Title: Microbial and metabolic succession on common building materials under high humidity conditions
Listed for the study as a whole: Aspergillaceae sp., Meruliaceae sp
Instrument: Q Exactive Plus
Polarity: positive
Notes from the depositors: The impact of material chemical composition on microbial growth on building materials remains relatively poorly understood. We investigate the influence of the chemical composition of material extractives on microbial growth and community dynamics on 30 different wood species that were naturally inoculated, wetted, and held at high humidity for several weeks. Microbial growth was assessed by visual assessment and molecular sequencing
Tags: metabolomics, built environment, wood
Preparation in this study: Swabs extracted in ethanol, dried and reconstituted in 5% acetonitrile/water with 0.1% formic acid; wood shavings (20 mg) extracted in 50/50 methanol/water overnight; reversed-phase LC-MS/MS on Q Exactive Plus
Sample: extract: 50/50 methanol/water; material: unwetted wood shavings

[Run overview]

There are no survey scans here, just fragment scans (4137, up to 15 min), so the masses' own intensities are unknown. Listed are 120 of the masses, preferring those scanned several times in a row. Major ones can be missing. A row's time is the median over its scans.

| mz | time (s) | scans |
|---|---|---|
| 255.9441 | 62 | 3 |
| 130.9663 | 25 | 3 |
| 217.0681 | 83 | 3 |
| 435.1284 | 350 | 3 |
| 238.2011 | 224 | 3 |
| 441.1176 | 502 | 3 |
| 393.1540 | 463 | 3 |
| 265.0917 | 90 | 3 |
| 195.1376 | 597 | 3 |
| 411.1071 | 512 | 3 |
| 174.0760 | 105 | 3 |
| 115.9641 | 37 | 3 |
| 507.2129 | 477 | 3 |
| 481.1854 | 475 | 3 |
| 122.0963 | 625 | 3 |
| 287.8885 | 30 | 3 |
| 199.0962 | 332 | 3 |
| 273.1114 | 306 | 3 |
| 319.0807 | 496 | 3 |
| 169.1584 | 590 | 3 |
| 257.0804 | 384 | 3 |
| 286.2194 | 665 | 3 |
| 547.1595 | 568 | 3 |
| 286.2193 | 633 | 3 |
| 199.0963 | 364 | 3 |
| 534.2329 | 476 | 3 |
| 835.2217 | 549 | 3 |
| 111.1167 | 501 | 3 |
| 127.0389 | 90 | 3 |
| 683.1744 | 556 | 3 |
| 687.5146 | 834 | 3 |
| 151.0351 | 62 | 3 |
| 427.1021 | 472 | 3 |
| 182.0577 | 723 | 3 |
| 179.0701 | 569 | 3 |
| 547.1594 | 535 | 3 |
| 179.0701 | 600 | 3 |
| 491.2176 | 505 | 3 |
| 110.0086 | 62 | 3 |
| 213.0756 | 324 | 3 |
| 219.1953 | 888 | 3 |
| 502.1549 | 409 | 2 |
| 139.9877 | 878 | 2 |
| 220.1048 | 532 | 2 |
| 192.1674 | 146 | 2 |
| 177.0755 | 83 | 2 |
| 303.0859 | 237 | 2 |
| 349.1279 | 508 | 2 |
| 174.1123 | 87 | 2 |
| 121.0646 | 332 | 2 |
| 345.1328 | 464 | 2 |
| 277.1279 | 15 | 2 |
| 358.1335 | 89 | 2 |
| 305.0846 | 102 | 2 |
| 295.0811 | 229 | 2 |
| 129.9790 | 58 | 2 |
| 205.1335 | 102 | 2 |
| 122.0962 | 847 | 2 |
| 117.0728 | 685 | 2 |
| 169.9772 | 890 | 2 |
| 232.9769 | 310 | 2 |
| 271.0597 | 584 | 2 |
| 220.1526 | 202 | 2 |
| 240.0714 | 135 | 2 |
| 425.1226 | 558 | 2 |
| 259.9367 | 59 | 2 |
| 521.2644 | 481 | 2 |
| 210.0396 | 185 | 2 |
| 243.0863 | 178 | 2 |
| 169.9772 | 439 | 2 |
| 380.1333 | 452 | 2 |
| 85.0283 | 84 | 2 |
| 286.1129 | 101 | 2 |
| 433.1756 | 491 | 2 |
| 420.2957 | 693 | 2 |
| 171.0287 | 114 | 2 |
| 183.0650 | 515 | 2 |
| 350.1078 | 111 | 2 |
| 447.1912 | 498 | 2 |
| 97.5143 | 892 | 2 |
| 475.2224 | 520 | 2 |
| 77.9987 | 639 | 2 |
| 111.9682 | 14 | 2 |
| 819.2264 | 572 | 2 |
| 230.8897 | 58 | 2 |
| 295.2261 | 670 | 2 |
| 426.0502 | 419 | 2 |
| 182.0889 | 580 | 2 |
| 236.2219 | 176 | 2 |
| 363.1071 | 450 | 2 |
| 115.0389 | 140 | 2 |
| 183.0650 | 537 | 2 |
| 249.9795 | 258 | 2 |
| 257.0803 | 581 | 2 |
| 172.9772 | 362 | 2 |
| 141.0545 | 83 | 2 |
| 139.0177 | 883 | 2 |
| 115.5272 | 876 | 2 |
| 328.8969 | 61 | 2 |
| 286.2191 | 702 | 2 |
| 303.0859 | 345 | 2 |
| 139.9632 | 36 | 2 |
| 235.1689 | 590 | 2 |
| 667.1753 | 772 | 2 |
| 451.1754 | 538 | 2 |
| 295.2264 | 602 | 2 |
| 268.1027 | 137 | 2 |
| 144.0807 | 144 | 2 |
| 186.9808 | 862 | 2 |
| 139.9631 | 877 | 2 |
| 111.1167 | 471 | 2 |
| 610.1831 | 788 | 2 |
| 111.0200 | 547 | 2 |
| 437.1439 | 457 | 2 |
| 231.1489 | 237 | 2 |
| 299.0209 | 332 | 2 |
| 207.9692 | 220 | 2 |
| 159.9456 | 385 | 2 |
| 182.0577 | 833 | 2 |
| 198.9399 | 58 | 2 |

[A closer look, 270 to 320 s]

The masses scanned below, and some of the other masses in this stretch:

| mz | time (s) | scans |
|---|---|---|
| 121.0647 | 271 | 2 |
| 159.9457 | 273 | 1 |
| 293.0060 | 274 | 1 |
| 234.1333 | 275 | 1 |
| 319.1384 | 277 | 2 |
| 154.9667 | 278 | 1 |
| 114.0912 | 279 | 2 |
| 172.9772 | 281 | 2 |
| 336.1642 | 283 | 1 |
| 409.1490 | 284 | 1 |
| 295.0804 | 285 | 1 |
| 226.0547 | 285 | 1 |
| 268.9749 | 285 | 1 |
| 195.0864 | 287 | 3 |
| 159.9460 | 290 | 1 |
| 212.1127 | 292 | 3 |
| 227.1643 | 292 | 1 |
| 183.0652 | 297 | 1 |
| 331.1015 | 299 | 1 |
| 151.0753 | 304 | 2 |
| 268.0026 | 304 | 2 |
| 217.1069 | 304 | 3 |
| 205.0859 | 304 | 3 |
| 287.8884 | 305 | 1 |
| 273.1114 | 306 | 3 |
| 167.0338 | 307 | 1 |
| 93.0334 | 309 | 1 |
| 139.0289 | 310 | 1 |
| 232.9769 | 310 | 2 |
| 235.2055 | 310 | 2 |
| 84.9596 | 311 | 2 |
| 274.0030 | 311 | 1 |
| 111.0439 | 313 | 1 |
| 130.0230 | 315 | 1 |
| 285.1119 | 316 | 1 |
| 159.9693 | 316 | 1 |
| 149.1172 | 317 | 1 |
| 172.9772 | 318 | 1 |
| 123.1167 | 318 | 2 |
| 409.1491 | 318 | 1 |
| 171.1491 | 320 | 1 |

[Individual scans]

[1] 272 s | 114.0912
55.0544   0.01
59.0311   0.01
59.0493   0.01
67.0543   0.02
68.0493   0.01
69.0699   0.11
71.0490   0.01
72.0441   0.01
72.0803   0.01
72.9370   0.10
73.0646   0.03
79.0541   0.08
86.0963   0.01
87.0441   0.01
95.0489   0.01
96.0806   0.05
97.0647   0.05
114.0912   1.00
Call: Tentatively Caprolactam, OC1=NCCCCC1 (C6H11NO, [M+H]+). Estimated probability 0.65.
Structure candidates, most likely first: Caprolactam, OC1=NCCCCC1 as [M+H]+ 0.65; Aminocaproic acid, NCCCCCC(=O)O as [M+H-H2O]+ 0.04; other 0.31
Peak formulas, by exact mass: 55.0544: C4H7+; 59.0493: C3H7O+; 67.0543: C5H7+; 68.0493: C4H6N+; 69.0699: C5H9+; 71.0490: C4H7O+; 72.0441: C3H6NO+; 72.0803: C4H10N+; 73.0646: C4H9O+; 79.0541: C6H7+; 86.0963: C5H12N+; 96.0806: C6H10N+; 97.0647: C6H9O+; 114.0912: C6H12NO+ (precursor)

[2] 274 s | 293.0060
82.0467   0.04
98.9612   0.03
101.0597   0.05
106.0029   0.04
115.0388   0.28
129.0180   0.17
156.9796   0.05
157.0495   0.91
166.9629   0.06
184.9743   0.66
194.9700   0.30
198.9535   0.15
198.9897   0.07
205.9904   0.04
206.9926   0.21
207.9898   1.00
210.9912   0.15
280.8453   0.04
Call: Fragments with one fitting formula: 157.0495 C7H9O4+, 115.0388 C5H7O3+.

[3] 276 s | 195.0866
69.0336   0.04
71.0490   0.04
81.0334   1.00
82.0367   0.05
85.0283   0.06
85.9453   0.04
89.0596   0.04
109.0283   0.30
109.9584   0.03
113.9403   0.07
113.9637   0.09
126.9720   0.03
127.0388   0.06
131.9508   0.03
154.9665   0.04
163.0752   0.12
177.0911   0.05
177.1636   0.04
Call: [M+H]+ of C7H14O6; a weak lead is Quebrachitol, COC1C(O)C(O)C(O)C(O)C1O or something close to it. Estimated probability 0.50. Class: Organooxygen compounds.
Structure candidates for C7H14O6 [M+H]+, most likely first: Quebrachitol, COC1C(O)C(O)C(O)C(O)C1O 0.21; other 0.79
Peak formulas, by exact mass: 71.0490: C4H7O+; 81.0334: C5H5O+; 85.0283: C4H5O2+; 89.0596: C4H9O2+; 109.0283: C6H5O2+; 127.0388: C6H7O3+

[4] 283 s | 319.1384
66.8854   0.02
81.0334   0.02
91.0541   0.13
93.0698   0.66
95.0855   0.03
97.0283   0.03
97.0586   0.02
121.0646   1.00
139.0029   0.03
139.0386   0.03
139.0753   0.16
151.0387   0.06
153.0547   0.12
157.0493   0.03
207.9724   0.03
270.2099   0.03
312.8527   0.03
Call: Ion C14H23O8+, likely [M+H]+ of C14H22O8; structure open. Estimated probability 0.86.
Peak formulas, by exact mass: 91.0541: C7H7+; 93.0698: C7H9+; 121.0646: C8H9O+; 139.0753: C8H11O2+; 151.0387: C8H7O3+; 153.0547: C8H9O3+

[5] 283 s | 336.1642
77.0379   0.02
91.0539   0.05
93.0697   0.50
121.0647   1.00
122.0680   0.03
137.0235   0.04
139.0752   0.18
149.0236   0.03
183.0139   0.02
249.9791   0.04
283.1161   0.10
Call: Ranked ion formulas (unconfirmed): C14H26NO8+, score 0.61. Assuming C14H26NO8+: assigned ions: 283.1161 C14H19O6+, 139.0752 C8H11O2+, 121.0647 C8H9O+, 93.0697 C7H9+, 91.0539 C7H7+.

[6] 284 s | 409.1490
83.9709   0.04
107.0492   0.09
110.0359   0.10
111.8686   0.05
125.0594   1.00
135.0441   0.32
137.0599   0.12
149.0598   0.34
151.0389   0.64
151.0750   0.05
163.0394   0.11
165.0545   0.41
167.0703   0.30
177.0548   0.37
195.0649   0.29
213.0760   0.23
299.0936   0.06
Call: Ion C20H25O9+, likely [M+H]+ of C20H24O9; structure open. Estimated probability 0.87.
Structure candidates for C20H24O9 [M+H]+, most likely first: COc1cc(C(=O)C(CO)Oc2ccc(C(O)C(O)CO)cc2OC)ccc1O (in silico) 0.08; COc1cc(C(O)C(CO)Oc2c(OC)cc(C(=O)CO)cc2OC)ccc1O 0.03; other 0.89
Peak formulas, by exact mass: 107.0492: C7H7O+; 125.0594: C7H9O2+; 135.0441: C8H7O2+; 137.0599: C8H9O2+; 149.0598: C9H9O2+; 151.0389: C8H7O3+; 151.0750: C9H11O2+; 163.0394: C9H7O3+; 165.0545: C9H9O3+; 167.0703: C9H11O3+; 177.0548: C10H9O3+; 195.0649: C10H11O4+; 213.0760: C10H13O5+

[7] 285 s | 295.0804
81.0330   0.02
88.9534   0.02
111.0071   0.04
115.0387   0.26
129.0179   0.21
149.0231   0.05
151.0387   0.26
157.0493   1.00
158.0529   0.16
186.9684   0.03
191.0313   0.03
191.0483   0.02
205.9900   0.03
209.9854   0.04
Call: Ion formula probably C14H15O7+. Estimated probability 0.89.
Peak formulas, by exact mass: 111.0071: C5H3O3+; 115.0387: C5H7O3+; 129.0179: C5H5O4+; 149.0231: C8H5O3+; 151.0387: C8H7O3+; 157.0493: C7H9O4+

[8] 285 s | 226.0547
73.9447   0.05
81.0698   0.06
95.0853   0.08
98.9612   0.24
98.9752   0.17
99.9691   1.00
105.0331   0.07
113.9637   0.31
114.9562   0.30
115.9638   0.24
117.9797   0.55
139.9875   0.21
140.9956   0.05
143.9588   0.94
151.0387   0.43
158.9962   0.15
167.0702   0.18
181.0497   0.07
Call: Fragments with one fitting formula: 95.0853 C7H11+, 81.0698 C6H9+.

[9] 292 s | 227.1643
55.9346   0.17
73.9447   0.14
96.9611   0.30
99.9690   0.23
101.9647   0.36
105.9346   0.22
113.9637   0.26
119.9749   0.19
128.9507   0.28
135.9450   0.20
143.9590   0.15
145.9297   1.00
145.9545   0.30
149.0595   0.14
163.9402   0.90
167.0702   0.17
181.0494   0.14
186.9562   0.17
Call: Reads as inorganic or metal-containing ion. Estimated probability 0.80.

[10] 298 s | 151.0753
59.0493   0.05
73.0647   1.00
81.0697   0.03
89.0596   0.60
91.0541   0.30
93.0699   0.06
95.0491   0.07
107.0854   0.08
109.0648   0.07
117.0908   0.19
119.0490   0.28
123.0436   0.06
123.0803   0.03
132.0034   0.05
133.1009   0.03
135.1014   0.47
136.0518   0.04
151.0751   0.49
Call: Ion formula C9H11O2+; adduct and structure open.

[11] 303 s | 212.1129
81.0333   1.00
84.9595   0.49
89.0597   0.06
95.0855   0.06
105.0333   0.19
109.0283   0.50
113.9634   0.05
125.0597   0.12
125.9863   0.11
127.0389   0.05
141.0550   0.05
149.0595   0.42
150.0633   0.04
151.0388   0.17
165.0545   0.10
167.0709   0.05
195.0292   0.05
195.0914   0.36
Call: [M+NH4]+ of C7H14O6; probably Quebrachitol, COC1C(O)C(O)C(O)C(O)C1O or a near isomer.

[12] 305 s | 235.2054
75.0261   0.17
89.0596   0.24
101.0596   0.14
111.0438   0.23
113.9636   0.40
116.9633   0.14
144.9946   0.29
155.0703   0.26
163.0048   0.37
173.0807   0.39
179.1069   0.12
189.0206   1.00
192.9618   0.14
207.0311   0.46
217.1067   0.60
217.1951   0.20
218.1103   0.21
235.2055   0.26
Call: Ion formula probably C16H27O+. The call may need more than this one scan. Some main peaks are unassigned, so the spectrum may be mixed.

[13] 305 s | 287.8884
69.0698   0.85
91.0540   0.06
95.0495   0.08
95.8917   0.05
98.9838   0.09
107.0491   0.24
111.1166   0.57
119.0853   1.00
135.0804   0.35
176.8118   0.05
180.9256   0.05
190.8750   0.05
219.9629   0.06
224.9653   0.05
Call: Fragments with one fitting formula: 69.0698 C5H9+.

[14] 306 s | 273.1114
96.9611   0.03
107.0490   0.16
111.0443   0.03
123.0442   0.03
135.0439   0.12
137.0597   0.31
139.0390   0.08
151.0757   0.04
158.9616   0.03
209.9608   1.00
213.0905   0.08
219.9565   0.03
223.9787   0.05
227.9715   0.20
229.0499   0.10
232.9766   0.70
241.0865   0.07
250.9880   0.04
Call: Ion C16H17O4+, likely [M+H]+ of C16H16O4; structure open. Some main peaks are unassigned, so the spectrum may be mixed.

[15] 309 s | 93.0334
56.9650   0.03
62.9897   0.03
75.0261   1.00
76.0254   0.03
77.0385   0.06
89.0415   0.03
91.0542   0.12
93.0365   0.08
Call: Ion formula C6H5O+; adduct and structure open. This ion alone may not settle the call.

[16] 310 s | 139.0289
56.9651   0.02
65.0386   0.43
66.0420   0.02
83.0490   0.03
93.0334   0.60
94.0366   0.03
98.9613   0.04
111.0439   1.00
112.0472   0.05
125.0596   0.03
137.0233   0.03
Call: Not annotated.

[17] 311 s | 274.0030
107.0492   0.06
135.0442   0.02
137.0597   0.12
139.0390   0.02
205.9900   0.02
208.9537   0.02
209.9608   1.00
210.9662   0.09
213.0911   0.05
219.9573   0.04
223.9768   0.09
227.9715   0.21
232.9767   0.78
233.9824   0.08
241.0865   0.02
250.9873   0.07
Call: Reads as inorganic or metal-containing ion. Estimated probability 0.80.

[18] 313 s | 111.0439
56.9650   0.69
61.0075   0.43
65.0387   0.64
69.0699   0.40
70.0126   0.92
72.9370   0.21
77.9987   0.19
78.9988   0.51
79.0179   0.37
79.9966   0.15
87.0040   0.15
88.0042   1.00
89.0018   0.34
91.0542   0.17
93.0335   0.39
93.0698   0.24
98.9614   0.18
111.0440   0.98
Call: Ion formula C6H7O2+; adduct and structure open. Possibly formed in the source. Some main peaks are unassigned, so the spectrum may be mixed.

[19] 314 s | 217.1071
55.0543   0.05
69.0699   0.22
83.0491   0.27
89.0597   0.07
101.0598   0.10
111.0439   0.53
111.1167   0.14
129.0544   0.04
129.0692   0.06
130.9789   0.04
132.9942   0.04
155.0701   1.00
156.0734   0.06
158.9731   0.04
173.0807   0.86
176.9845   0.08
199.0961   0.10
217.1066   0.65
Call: Ion formula C10H17O5+; adduct and structure open. Estimated probability 0.99.
Peak formulas, by exact mass: 55.0543: C4H7+; 69.0699: C5H9+; 83.0491: C5H7O+; 89.0597: C4H9O2+; 101.0598: C5H9O2+; 111.0439: C6H7O2+; 111.1167: C8H15+; 129.0544: C6H9O3+; 155.0701: C8H11O3+; 173.0807: C8H13O4+; 199.0961: C10H15O4+; 217.1066: C10H17O5+ (precursor)

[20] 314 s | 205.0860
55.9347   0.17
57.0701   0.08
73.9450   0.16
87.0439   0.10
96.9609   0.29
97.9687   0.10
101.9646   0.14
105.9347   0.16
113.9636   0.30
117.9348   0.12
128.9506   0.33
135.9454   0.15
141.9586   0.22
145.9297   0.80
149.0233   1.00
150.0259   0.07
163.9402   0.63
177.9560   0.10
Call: Ion formula probably C12H13O3+. Some main peaks are unassigned, so the spectrum may be mixed.

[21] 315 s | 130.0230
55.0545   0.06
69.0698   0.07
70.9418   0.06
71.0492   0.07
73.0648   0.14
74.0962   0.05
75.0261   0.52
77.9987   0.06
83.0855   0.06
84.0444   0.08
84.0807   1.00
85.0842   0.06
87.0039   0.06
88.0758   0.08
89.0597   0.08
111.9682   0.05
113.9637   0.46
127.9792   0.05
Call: No annotation.

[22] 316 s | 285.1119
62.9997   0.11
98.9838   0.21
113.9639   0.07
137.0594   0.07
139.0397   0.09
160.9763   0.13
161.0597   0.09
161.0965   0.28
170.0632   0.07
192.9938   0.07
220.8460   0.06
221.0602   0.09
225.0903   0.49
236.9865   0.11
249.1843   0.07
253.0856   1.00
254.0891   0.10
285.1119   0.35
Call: Ion formula C17H17O4+; adduct and structure open. Estimated probability 1.00.
Peak formulas, by exact mass: 137.0594: C8H9O2+; 139.0397: C7H7O3+; 161.0597: C10H9O2+; 161.0965: C11H13O+; 221.0602: C15H9O2+; 225.0903: C15H13O2+; 253.0856: C16H13O3+; 285.1119: C17H17O4+ (precursor)

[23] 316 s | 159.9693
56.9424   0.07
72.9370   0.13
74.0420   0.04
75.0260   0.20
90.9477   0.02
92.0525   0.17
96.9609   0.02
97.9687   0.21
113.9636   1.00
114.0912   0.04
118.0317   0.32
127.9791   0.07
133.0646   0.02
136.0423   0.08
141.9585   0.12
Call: Reads as inorganic or metal-containing ion. Estimated probability 0.80.

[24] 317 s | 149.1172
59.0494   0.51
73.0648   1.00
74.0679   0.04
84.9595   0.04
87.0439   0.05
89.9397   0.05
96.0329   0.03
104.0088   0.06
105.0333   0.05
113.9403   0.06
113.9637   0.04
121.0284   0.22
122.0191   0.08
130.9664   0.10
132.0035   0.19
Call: Ion C7H17O3+, likely [M+H]+ of C7H16O3; structure open. Estimated probability 0.98. Class: Organooxygen compounds.
Peak formulas, by exact mass: 59.0494: C3H7O+; 73.0648: C4H9O+; 87.0439: C4H7O2+

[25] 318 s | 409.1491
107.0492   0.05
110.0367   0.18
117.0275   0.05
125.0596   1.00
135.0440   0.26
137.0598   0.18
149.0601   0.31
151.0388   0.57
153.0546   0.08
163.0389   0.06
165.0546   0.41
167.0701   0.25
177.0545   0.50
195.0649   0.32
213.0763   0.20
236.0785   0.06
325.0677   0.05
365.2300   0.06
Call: Ion C20H25O9+, likely [M+H]+ of C20H24O9; structure open. Estimated probability 0.87.
Structure candidates for C20H24O9 [M+H]+, most likely first: COc1cc(C(=O)C(CO)Oc2ccc(C(O)C(O)CO)cc2OC)ccc1O (in silico) 0.08; COc1cc(C(O)C(CO)Oc2c(OC)cc(C(=O)CO)cc2OC)ccc1O 0.03; other 0.89
Peak formulas, by exact mass: 107.0492: C7H7O+; 110.0367: C6H6O2+•; 125.0596: C7H9O2+; 135.0440: C8H7O2+; 137.0598: C8H9O2+; 149.0601: C9H9O2+; 151.0388: C8H7O3+; 153.0546: C8H9O3+; 163.0389: C9H7O3+; 165.0546: C9H9O3+; 167.0701: C9H11O3+; 177.0545: C10H9O3+; 195.0649: C10H11O4+; 213.0763: C10H13O5+

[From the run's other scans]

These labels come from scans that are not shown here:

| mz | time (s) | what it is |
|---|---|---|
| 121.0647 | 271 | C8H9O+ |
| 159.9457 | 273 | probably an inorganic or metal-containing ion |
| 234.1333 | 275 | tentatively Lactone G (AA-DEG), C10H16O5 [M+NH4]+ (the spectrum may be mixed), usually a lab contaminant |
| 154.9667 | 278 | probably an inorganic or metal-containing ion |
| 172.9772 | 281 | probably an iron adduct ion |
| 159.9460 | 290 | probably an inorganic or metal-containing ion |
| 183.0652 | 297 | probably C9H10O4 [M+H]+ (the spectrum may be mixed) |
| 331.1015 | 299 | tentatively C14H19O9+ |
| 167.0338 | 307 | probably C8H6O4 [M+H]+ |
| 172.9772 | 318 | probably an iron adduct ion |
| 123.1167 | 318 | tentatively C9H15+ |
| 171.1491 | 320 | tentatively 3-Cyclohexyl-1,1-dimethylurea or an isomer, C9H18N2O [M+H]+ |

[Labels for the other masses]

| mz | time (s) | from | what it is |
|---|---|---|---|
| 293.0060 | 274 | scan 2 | not assigned |
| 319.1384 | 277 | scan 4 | probably C14H22O8 [M+H]+ |
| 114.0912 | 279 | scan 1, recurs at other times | tentatively Caprolactam, C6H11NO [M+H]+, usually a lab contaminant (perhaps background, or a peak's tail) |
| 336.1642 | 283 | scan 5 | not assigned |
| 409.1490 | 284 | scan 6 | probably C20H24O9 [M+H]+ |
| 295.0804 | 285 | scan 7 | tentatively C14H15O7+ |
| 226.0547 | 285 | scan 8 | not assigned |
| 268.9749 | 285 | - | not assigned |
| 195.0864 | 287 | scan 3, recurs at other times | tentatively Quebrachitol or an isomer, C7H14O6 [M+H]+ (perhaps background, or a peak's tail) |
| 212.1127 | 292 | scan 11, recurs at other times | likely Quebrachitol or an isomer, C7H14O6 [M+NH4]+ (perhaps background, or a peak's tail) |
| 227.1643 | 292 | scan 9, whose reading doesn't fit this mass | not assigned |
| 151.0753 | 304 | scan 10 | probably C9H11O2+ |
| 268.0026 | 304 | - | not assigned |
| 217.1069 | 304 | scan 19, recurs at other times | C10H17O5+ (perhaps background, or a peak's tail) |
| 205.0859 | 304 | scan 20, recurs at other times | tentatively C12H13O3+ (the spectrum may be mixed) (perhaps background, or a peak's tail) |
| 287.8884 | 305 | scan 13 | not assigned |
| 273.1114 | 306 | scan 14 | probably C16H16O4 [M+H]+ (the spectrum may be mixed) |
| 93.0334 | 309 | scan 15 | probably C6H5O+ |
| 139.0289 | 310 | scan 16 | not assigned |
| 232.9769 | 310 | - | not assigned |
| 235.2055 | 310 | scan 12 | tentatively C16H27O+ (the spectrum may be mixed) |
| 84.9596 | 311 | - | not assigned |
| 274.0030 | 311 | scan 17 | probably an inorganic or metal-containing ion |
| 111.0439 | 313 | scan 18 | probably C6H7O2+ (the spectrum may be mixed) |
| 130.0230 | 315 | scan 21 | not assigned |
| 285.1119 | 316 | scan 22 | C17H17O4+ |
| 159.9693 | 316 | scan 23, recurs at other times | probably an inorganic or metal-containing ion (perhaps background, or a peak's tail) |
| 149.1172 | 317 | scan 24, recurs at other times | probably C7H16O3 [M+H]+ (perhaps background, or a peak's tail) |
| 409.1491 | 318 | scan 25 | probably C20H24O9 [M+H]+ |